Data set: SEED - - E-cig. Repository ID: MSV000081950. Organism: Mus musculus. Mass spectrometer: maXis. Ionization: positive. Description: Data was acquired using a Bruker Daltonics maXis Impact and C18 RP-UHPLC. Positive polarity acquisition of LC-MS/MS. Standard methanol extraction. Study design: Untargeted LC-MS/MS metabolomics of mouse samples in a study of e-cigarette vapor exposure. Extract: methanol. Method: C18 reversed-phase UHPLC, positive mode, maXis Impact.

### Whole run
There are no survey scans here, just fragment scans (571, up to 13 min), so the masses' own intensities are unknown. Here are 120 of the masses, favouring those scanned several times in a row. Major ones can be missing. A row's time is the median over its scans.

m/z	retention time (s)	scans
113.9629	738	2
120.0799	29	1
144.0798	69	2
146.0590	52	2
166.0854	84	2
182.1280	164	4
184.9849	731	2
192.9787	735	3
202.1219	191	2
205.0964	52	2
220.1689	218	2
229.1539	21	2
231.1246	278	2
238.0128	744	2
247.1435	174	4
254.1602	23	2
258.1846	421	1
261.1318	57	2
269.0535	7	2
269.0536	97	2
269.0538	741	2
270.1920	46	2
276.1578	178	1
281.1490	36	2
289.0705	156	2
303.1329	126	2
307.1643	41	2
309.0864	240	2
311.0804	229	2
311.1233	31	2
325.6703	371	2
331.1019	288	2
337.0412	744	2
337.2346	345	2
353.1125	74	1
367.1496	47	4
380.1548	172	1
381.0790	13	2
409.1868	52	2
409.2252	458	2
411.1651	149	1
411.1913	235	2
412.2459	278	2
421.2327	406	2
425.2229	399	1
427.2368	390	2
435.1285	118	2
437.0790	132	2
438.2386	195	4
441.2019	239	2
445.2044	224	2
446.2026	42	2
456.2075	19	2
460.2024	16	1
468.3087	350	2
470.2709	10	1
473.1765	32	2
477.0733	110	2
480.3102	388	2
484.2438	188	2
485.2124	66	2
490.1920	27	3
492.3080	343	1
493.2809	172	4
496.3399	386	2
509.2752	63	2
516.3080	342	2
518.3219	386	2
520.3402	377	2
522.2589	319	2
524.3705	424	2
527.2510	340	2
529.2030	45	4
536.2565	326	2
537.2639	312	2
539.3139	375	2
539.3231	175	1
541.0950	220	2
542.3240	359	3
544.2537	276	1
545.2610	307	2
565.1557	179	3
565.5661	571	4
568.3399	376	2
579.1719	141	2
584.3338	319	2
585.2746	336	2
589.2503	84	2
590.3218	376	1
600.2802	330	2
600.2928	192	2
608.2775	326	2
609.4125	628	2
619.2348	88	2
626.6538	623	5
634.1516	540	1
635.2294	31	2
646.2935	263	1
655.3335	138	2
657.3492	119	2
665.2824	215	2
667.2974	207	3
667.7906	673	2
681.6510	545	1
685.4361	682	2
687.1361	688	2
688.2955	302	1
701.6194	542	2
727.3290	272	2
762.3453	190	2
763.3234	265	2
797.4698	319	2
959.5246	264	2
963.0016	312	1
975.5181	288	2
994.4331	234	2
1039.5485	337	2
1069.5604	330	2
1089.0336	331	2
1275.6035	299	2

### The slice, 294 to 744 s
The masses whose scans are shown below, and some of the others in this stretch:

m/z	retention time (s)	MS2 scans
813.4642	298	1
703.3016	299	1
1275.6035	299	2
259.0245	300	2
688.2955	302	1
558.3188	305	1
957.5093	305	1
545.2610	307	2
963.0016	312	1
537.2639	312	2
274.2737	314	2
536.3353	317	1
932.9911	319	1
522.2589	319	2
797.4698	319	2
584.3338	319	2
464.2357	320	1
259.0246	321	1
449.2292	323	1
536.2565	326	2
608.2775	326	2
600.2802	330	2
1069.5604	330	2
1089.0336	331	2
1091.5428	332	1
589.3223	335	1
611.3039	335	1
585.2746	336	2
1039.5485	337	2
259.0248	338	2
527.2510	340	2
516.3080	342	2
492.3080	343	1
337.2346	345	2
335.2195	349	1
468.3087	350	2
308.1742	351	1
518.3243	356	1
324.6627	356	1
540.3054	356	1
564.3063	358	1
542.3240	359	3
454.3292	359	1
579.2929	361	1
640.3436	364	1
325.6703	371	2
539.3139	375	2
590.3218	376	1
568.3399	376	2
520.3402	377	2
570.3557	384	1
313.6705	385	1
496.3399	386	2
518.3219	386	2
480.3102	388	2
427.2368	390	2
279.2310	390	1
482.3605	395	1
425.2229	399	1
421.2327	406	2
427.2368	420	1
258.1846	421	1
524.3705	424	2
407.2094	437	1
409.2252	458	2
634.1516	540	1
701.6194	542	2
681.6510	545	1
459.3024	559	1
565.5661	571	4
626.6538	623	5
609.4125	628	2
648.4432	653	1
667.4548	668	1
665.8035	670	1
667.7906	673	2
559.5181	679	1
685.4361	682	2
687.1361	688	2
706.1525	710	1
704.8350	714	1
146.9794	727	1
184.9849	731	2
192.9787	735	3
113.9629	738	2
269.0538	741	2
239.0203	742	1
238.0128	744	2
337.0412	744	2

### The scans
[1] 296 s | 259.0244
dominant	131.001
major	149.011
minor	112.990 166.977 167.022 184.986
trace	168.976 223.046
Reads as metal adduct ion. Confidence 0.82.

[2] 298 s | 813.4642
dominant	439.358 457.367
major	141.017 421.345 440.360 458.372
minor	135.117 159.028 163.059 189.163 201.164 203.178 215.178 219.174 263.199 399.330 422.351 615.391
[M+H]+ of C42H68O15; a weak lead is Kudzusaponin SA1, CC1(C)CC2C3=CCC4C5(C)CCC(OC6OC(C(=O)O)C(O)C(O)C6OC6OC(CO)C(O)C(O)C6O)C(C)(CO)C5CCC4(C)C3(C)CCC2(C)C(O)C1O or something close to it. Confidence 0.52.
Structure candidates for C42H68O15 [M+H]+, most likely first: Kudzusaponin SA1, CC1(C)CC2C3=CCC4C5(C)CCC(OC6OC(C(=O)O)C(O)C(O)C6OC6OC(CO)C(O)C(O)C6O)C(C)(CO)C5CCC4(C)C3(C)CCC2(C)C(O)C1O 0.35; CC1(CO)CCC2(CO)C(O)CC3(C)C(=CCC4C5(C)CCC(OC6OC(C(=O)O)C(O)C(OC7OC(CO)C(O)C(O)C7O)C6O)C(C)(C)C5CCC43C)C2C1 0.04; CC1(CO)CC(O)C2(C)CCC3(C)C(=CCC4C5(C)CCC(OC6OC(C(=O)O)C(O)C(O)C6OC6OC(CO)C(O)C(O)C6O)C(C)(CO)C5CCC43C)C2C1 0.04; something else 0.57
Fragment ions: 135.117 C10H15+; 141.017 C6H5O4+; 159.028 C6H7O5+; 163.059 C6H11O5+; 189.163 C14H21+; 201.164 C15H21+; 203.178 C15H23+; 215.178 C16H23+; 219.174 C15H23O+; 263.199 C17H27O2+; 421.345 C30H45O+; 439.358 C30H47O2+; 457.367 C30H49O3+

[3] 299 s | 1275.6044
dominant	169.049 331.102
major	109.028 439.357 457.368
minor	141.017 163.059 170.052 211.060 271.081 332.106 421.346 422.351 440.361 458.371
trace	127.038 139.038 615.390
Likely Soyasaponin Af, CC(=O)OCC1OC(OC2C(O)COC(OC3C(O)C(C)(C)CC4C5=CCC6C7(C)CCC(OC8OC(C(=O)O)C(O)C(O)C8OC8OC(CO)C(O)C(O)C8O)C(C)(CO)C7CCC6(C)C5(C)CCC43C)C2O)C(OC(C)=O)C(OC(C)=O)C1OC(C)=O or a close isomer (C61H94O28, [M+H]+). Confidence 0.78.
Fragment ions: 109.028 C6H5O2+; 127.038 C6H7O3+; 139.038 C7H7O3+; 141.017 C6H5O4+; 163.059 C6H11O5+; 169.049 C8H9O4+; 211.060 C10H11O5+; 271.081 C12H15O7+; 331.102 C14H19O9+; 439.357 C30H47O2+; 457.368 C30H49O3+

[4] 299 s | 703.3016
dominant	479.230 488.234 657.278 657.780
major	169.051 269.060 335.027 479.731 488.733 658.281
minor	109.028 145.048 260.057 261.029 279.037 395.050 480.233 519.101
No confident match or formula.

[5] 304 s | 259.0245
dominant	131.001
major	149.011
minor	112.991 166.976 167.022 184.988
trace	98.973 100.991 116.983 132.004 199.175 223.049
Reads as metal adduct ion. Confidence 0.82.

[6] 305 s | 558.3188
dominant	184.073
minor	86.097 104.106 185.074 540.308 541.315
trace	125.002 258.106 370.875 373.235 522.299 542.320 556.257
Tentatively the lipid LPC 20:5;O (C28H48NO8P, [M+H]+). Confidence 0.65.
Fragment ions: 86.097 C5H12N+; 104.106 C5H14NO+; 184.073 C5H15NO4P+; 540.308 C28H47NO7P+ (loss of H2O)

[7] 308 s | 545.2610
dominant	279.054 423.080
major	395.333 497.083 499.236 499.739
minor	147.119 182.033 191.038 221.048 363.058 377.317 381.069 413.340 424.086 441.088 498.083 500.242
Unknown.

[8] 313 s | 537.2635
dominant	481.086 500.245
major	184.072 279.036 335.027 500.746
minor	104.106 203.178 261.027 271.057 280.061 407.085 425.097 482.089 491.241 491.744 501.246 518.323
Small ions: 104.106 C5H14NO+.

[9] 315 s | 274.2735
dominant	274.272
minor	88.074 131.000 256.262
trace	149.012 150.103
Composition C16H36NO2+; not identified further.

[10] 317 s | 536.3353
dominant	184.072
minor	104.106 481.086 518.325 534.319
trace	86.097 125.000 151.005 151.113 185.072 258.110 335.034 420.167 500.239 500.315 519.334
Tentatively the lipid LPC 18:2;O (C26H50NO8P, [M+H]+). Confidence 0.92.
Fragment ions: 104.106 C5H14NO+; 184.072 C5H15NO4P+; 518.325 C26H49NO7P+ (loss of H2O)

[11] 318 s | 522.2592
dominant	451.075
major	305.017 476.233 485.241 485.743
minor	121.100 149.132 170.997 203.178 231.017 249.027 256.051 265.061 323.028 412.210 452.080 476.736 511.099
Small ions: 149.132 C11H17+, 121.100 C9H13+.

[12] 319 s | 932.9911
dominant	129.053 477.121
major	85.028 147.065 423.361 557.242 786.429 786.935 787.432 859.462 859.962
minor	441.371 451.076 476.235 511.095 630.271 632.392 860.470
Losses from the precursor: C6H10O4 to 786.935. Small ions: 85.028 C4H5O2+.

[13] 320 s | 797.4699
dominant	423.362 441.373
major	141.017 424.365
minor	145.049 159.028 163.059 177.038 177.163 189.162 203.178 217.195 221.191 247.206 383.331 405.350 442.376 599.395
[M+H]+ of C42H68O14; a weak lead is Soyasaponin III, CC1(C)CC(O)C2(C)CCC3(C)C(=CCC4C5(C)CCC(OC6OC(C(=O)O)C(O)C(O)C6OC6OC(CO)C(O)C(O)C6O)C(C)(CO)C5CCC43C)C2C1 or something close to it. Confidence 0.69.
Fragment ions: 141.017 C6H5O4+; 145.049 C6H9O4+; 159.028 C6H7O5+; 163.059 C6H11O5+; 177.038 C6H9O6+; 177.163 C13H21+; 189.162 C14H21+; 203.178 C15H23+; 217.195 C16H25+; 221.191 C15H25O+; 247.206 C17H27O+; 383.331 C27H43O+; 405.350 C30H45+; 423.362 C30H47O+; 441.373 C30H49O2+

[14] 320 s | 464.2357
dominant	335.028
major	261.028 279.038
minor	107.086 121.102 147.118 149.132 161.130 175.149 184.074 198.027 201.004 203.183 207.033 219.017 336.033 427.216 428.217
Small ions: 149.132 C11H17+, 121.102 C9H13+, 107.086 C8H11+.

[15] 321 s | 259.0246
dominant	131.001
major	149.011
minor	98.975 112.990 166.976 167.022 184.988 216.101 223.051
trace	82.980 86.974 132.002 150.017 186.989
Reads as metal adduct ion. Confidence 0.82.

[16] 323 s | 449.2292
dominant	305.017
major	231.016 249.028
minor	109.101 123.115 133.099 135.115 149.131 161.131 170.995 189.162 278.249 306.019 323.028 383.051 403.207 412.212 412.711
Small ions: 109.101 C8H13+.

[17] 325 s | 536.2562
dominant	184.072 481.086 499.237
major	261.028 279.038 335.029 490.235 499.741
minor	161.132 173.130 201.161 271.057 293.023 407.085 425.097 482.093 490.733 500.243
Small ions: 161.132 C12H17+.

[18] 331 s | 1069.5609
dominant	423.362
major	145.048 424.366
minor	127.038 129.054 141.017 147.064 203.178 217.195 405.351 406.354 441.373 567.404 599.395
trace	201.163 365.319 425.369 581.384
Likely Soyasaponin bg, CC1=C(O)C(=O)CC(OC2CC(C)(C)CC3C4=CCC5C6(C)CCC(OC7OC(C(=O)O)C(O)C(O)C7OC7OC(CO)C(O)C(O)C7OC7OC(C)C(O)C(O)C7O)C(C)(CO)C6CCC5(C)C4(C)CCC23C)O1 or a close isomer (C54H84O21, [M+H]+). Confidence 0.72.
Fragment ions: 127.038 C6H7O3+; 129.054 C6H9O3+; 141.017 C6H5O4+; 145.048 C6H9O4+; 147.064 C6H11O4+; 201.163 C15H21+; 203.178 C15H23+; 217.195 C16H25+; 365.319 C27H41+; 405.351 C30H45+; 423.362 C30H47O+; 441.373 C30H49O2+

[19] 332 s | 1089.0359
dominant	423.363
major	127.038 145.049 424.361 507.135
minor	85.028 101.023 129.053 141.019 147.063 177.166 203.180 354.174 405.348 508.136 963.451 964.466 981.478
Small ions: 101.023 C4H5O3+, 85.028 C4H5O2+.

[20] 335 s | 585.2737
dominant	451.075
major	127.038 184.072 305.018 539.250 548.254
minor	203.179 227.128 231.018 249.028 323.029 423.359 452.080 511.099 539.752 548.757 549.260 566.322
No annotation.

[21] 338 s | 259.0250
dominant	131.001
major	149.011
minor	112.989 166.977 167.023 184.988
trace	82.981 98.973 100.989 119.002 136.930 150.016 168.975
Reads as metal adduct ion. Confidence 0.82.

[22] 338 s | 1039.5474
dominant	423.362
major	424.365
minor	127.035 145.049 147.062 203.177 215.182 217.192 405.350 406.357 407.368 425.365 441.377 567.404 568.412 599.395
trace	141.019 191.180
Likely 3-Rha(1-2)Ara(1-2)GluA-22-DDMP Soyasaponenol B (NMR), CC1=C(O)C(=O)CC(OC2CC(C)(C)CC3C4=CCC5C6(C)CCC(OC7OC(C(=O)O)C(O)C(O)C7OC7OCC(O)C(O)C7OC7OC(C)C(O)C(O)C7O)C(C)(CO)C6CCC5(C)C4(C)CCC23C)O1 or a close isomer (C53H82O20, [M+H]+). Confidence 0.80.
Fragment ions: 145.049 C6H9O4+; 203.177 C15H23+; 217.192 C16H25+; 405.350 C30H45+; 407.368 C30H47+; 423.362 C30H47O+

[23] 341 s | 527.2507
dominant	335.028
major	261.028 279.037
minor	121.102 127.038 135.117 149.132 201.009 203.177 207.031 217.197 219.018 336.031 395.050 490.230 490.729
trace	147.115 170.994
Small ions: 149.132 C11H17+, 135.117 C10H15+.

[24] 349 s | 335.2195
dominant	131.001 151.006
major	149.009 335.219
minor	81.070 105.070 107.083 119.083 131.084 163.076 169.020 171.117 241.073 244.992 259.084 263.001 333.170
Best ion formula, uncertain: C20H31O4+. This spectrum alone may not be enough to confirm it. Some main peaks are unassigned, so the spectrum may be mixed.

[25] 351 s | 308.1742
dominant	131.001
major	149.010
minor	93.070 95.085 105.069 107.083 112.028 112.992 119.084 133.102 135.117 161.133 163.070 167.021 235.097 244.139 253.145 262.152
Best ion formula, uncertain: C19H22N3O+. Some main peaks are unassigned, so the spectrum may be mixed.

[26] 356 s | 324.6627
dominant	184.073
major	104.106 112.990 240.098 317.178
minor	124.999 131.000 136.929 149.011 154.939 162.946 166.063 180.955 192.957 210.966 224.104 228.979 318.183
Small ions: 104.106 C5H14NO+. Commonly read as 104.106 (choline), though other structures fit.

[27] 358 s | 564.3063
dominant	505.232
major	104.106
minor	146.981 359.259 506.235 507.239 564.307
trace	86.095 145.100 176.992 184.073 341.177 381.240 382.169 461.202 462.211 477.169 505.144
Probably LPC 20:5, C28H48NO7P, as [M+Na]+. Confidence 0.73.
Fragment ions: 104.106 C5H14NO+; 146.981 C2H5NaO4P+; 505.232 C25H39NaO7P+ (loss of C3H9N); 564.307 C28H48NNaO7P+ (precursor)

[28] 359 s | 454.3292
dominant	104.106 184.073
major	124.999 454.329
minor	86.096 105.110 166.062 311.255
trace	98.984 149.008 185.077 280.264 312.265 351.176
Probably LPC O-14:0, C22H48NO6P, as [M+H]+. Confidence 0.80.
Fragment ions: 86.096 C5H12N+; 104.106 C5H14NO+; 124.999 C2H6O4P+; 166.062 C5H13NO3P+; 311.255 C19H35O3+; 454.329 C22H49NO6P+ (precursor)

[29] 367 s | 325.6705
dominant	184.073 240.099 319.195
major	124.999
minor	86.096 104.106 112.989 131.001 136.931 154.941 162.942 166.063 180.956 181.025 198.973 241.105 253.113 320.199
Small ions: 104.106 C5H14NO+, 86.096 C5H12N+. Commonly read as 104.106 (choline), though other structures fit.

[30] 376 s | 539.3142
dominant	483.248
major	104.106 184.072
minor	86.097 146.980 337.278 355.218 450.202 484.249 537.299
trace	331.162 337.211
Tentative formulas, best first: C28H47N2O6S+ 0.11. Losses from the precursor: C4H8 to 483.248. Small ions: 104.106 C5H14NO+, 86.097 C5H12N+. Commonly read as 104.106 (choline), though other structures fit.

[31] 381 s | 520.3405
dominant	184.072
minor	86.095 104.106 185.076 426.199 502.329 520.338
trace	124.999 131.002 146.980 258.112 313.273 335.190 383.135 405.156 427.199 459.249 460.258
Likely formula C26H50NO7P ([M+H]+, ion C26H51NO7P+). Confidence 0.95. Class: Glycerophospholipids.
Fragment ions: 86.095 C5H12N+; 104.106 C5H14NO+; 184.072 C5H15NO4P+; 502.329 C26H49NO6P+ (loss of H2O); 520.338 C26H51NO7P+ (precursor)

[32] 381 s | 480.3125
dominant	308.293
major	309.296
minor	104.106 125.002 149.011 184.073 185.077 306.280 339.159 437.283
[M+H]+ of C23H46NO7P; a weak lead is GP-NAE 18:1, CCCCCCCCC=CCCCCCCCC(=O)NCCOP(=O)(O)OCC(O)CO or something close to it. Confidence 0.59. Class: Glycerophospholipids.
Fragment ions: 104.106 C5H14NO+; 306.280 C20H36NO+; 308.293 C20H38NO+

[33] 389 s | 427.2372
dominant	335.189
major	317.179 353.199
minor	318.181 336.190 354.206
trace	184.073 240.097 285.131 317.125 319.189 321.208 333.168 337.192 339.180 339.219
Tentative formulas, best first: C20H35N4O4S+ 0.10.

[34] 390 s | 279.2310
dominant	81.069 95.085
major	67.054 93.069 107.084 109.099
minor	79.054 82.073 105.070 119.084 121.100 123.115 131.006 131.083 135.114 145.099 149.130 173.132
Probably FA 18:3, C18H30O2, as [M+H]+. Confidence 0.80.
Fragment ions: 67.054 C5H7+; 79.054 C6H7+; 81.069 C6H9+; 93.069 C7H9+; 95.085 C7H11+; 105.070 C8H9+; 107.084 C8H11+; 119.084 C9H11+; 121.100 C9H13+; 123.115 C9H15+; 145.099 C11H13+

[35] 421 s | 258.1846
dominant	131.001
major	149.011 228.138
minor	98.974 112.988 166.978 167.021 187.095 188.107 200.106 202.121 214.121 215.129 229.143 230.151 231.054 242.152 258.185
Composition C17H24NO+; not identified further. This scan alone may not settle the call. Some main peaks are unassigned, so the spectrum may be mixed.

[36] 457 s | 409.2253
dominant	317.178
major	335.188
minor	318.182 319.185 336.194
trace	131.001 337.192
Tentative formulas, best first: C20H33N4O3S+ 0.11.

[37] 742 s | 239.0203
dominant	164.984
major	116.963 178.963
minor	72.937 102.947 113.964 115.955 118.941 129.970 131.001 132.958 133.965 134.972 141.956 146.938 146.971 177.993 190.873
Reads as inorganic or metal-containing ion. Confidence 0.80.

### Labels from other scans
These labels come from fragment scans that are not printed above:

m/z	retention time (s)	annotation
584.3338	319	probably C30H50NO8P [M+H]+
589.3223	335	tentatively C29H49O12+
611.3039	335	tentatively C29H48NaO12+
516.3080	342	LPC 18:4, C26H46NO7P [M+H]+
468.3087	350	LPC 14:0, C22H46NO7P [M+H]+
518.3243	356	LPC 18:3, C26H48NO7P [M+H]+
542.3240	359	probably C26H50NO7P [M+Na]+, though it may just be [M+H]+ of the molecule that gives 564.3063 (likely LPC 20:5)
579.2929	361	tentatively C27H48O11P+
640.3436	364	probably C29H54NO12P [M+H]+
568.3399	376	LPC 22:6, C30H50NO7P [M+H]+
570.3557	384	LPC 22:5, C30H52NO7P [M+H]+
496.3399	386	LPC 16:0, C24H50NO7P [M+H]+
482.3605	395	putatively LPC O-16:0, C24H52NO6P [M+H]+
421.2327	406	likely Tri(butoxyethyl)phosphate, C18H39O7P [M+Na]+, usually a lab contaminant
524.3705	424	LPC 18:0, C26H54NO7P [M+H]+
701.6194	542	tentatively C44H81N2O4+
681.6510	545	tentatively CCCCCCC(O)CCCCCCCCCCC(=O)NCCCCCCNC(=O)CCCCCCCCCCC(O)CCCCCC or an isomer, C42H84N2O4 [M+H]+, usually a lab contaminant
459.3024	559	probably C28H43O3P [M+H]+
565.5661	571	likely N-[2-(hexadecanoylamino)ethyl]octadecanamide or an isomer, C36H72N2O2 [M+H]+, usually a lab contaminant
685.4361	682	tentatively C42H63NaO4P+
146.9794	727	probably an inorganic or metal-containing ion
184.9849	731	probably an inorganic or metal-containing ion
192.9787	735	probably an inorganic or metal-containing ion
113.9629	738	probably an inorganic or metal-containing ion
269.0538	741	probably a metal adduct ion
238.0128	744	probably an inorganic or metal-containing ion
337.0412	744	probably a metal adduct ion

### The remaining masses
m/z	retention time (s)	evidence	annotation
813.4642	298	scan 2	tentatively Kudzusaponin SA1 or an isomer, C42H68O15 [M+H]+
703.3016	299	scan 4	unassigned
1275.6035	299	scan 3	likely Soyasaponin Af or an isomer, C61H94O28 [M+H]+
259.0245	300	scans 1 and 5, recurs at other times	probably a metal adduct ion (perhaps background, or a peak's tail)
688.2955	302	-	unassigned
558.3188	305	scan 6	tentatively LPC 20:5;O, C28H48NO8P [M+H]+
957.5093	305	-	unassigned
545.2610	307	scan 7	unassigned
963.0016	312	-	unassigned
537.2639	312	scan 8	unassigned
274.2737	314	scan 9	probably C16H36NO2+
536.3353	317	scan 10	tentatively LPC 18:2;O, C26H50NO8P [M+H]+
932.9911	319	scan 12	unassigned
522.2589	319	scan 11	unassigned
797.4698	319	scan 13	tentatively Soyasaponin III or an isomer, C42H68O14 [M+H]+
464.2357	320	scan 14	unassigned
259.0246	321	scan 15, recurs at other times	probably a metal adduct ion (perhaps background, or a peak's tail)
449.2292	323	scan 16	unassigned
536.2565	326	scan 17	unassigned
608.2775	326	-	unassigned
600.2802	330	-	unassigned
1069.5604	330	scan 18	likely Soyasaponin bg or an isomer, C54H84O21 [M+H]+
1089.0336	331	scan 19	unassigned
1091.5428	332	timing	probably [M+Na]+ of the molecule that gives 1069.5604 (likely Soyasaponin bg or an isomer)
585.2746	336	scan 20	unassigned
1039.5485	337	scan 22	likely 3-Rha(1-2)Ara(1-2)GluA-22-DDMP Soyasaponenol B (NMR) or an isomer, C53H82O20 [M+H]+
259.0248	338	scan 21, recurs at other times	probably a metal adduct ion (perhaps background, or a peak's tail)
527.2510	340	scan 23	unassigned
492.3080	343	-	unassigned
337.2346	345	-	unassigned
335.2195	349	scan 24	tentatively C20H31O4+ (the spectrum may be mixed)
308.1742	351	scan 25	tentatively C19H22N3O+ (the spectrum may be mixed)
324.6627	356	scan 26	unassigned
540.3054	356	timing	probably [M+Na]+ of the molecule that gives 518.3243 (LPC 18:3)
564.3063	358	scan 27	likely LPC 20:5, C28H48NO7P [M+Na]+
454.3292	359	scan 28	likely LPC O-14:0, C22H48NO6P [M+H]+
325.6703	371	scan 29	unassigned
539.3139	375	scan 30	unassigned
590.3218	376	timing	probably [M+Na]+ of the molecule that gives 568.3399 (LPC 22:6)
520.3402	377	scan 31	probably C26H50NO7P [M+H]+
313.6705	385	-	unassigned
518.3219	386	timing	probably [M+Na]+ of the molecule that gives 496.3399 (LPC 16:0)
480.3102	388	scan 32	tentatively GP-NAE 18:1 or an isomer, C23H46NO7P [M+H]+
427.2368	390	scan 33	unassigned
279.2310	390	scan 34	likely FA 18:3, C18H30O2 [M+H]+
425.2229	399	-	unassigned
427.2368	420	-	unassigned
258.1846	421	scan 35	probably C17H24NO+ (the spectrum may be mixed)
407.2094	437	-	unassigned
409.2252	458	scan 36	unassigned
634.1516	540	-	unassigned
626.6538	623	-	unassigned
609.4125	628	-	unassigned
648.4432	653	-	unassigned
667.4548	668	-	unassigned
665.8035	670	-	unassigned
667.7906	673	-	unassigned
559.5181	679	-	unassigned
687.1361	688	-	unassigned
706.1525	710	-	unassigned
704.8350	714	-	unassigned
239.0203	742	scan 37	probably an inorganic or metal-containing ion

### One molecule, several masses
- At 330 s, 2 masses probably come from one molecule, likely Soyasaponin bg or an isomer (C54H84O21): 1069.5604 [M+H]+ and 1091.5428 [M+Na]+.
- At 356 s, 2 masses probably come from one molecule, LPC 18:3 (C26H48NO7P): 518.3243 [M+H]+ and 540.3054 [M+Na]+.
- At 376 s, 2 masses probably come from one molecule, LPC 22:6 (C30H50NO7P): 568.3399 [M+H]+ and 590.3218 [M+Na]+.
- At 386 s, 2 masses probably come from one molecule, LPC 16:0 (C24H50NO7P): 496.3399 [M+H]+ and 518.3219 [M+Na]+.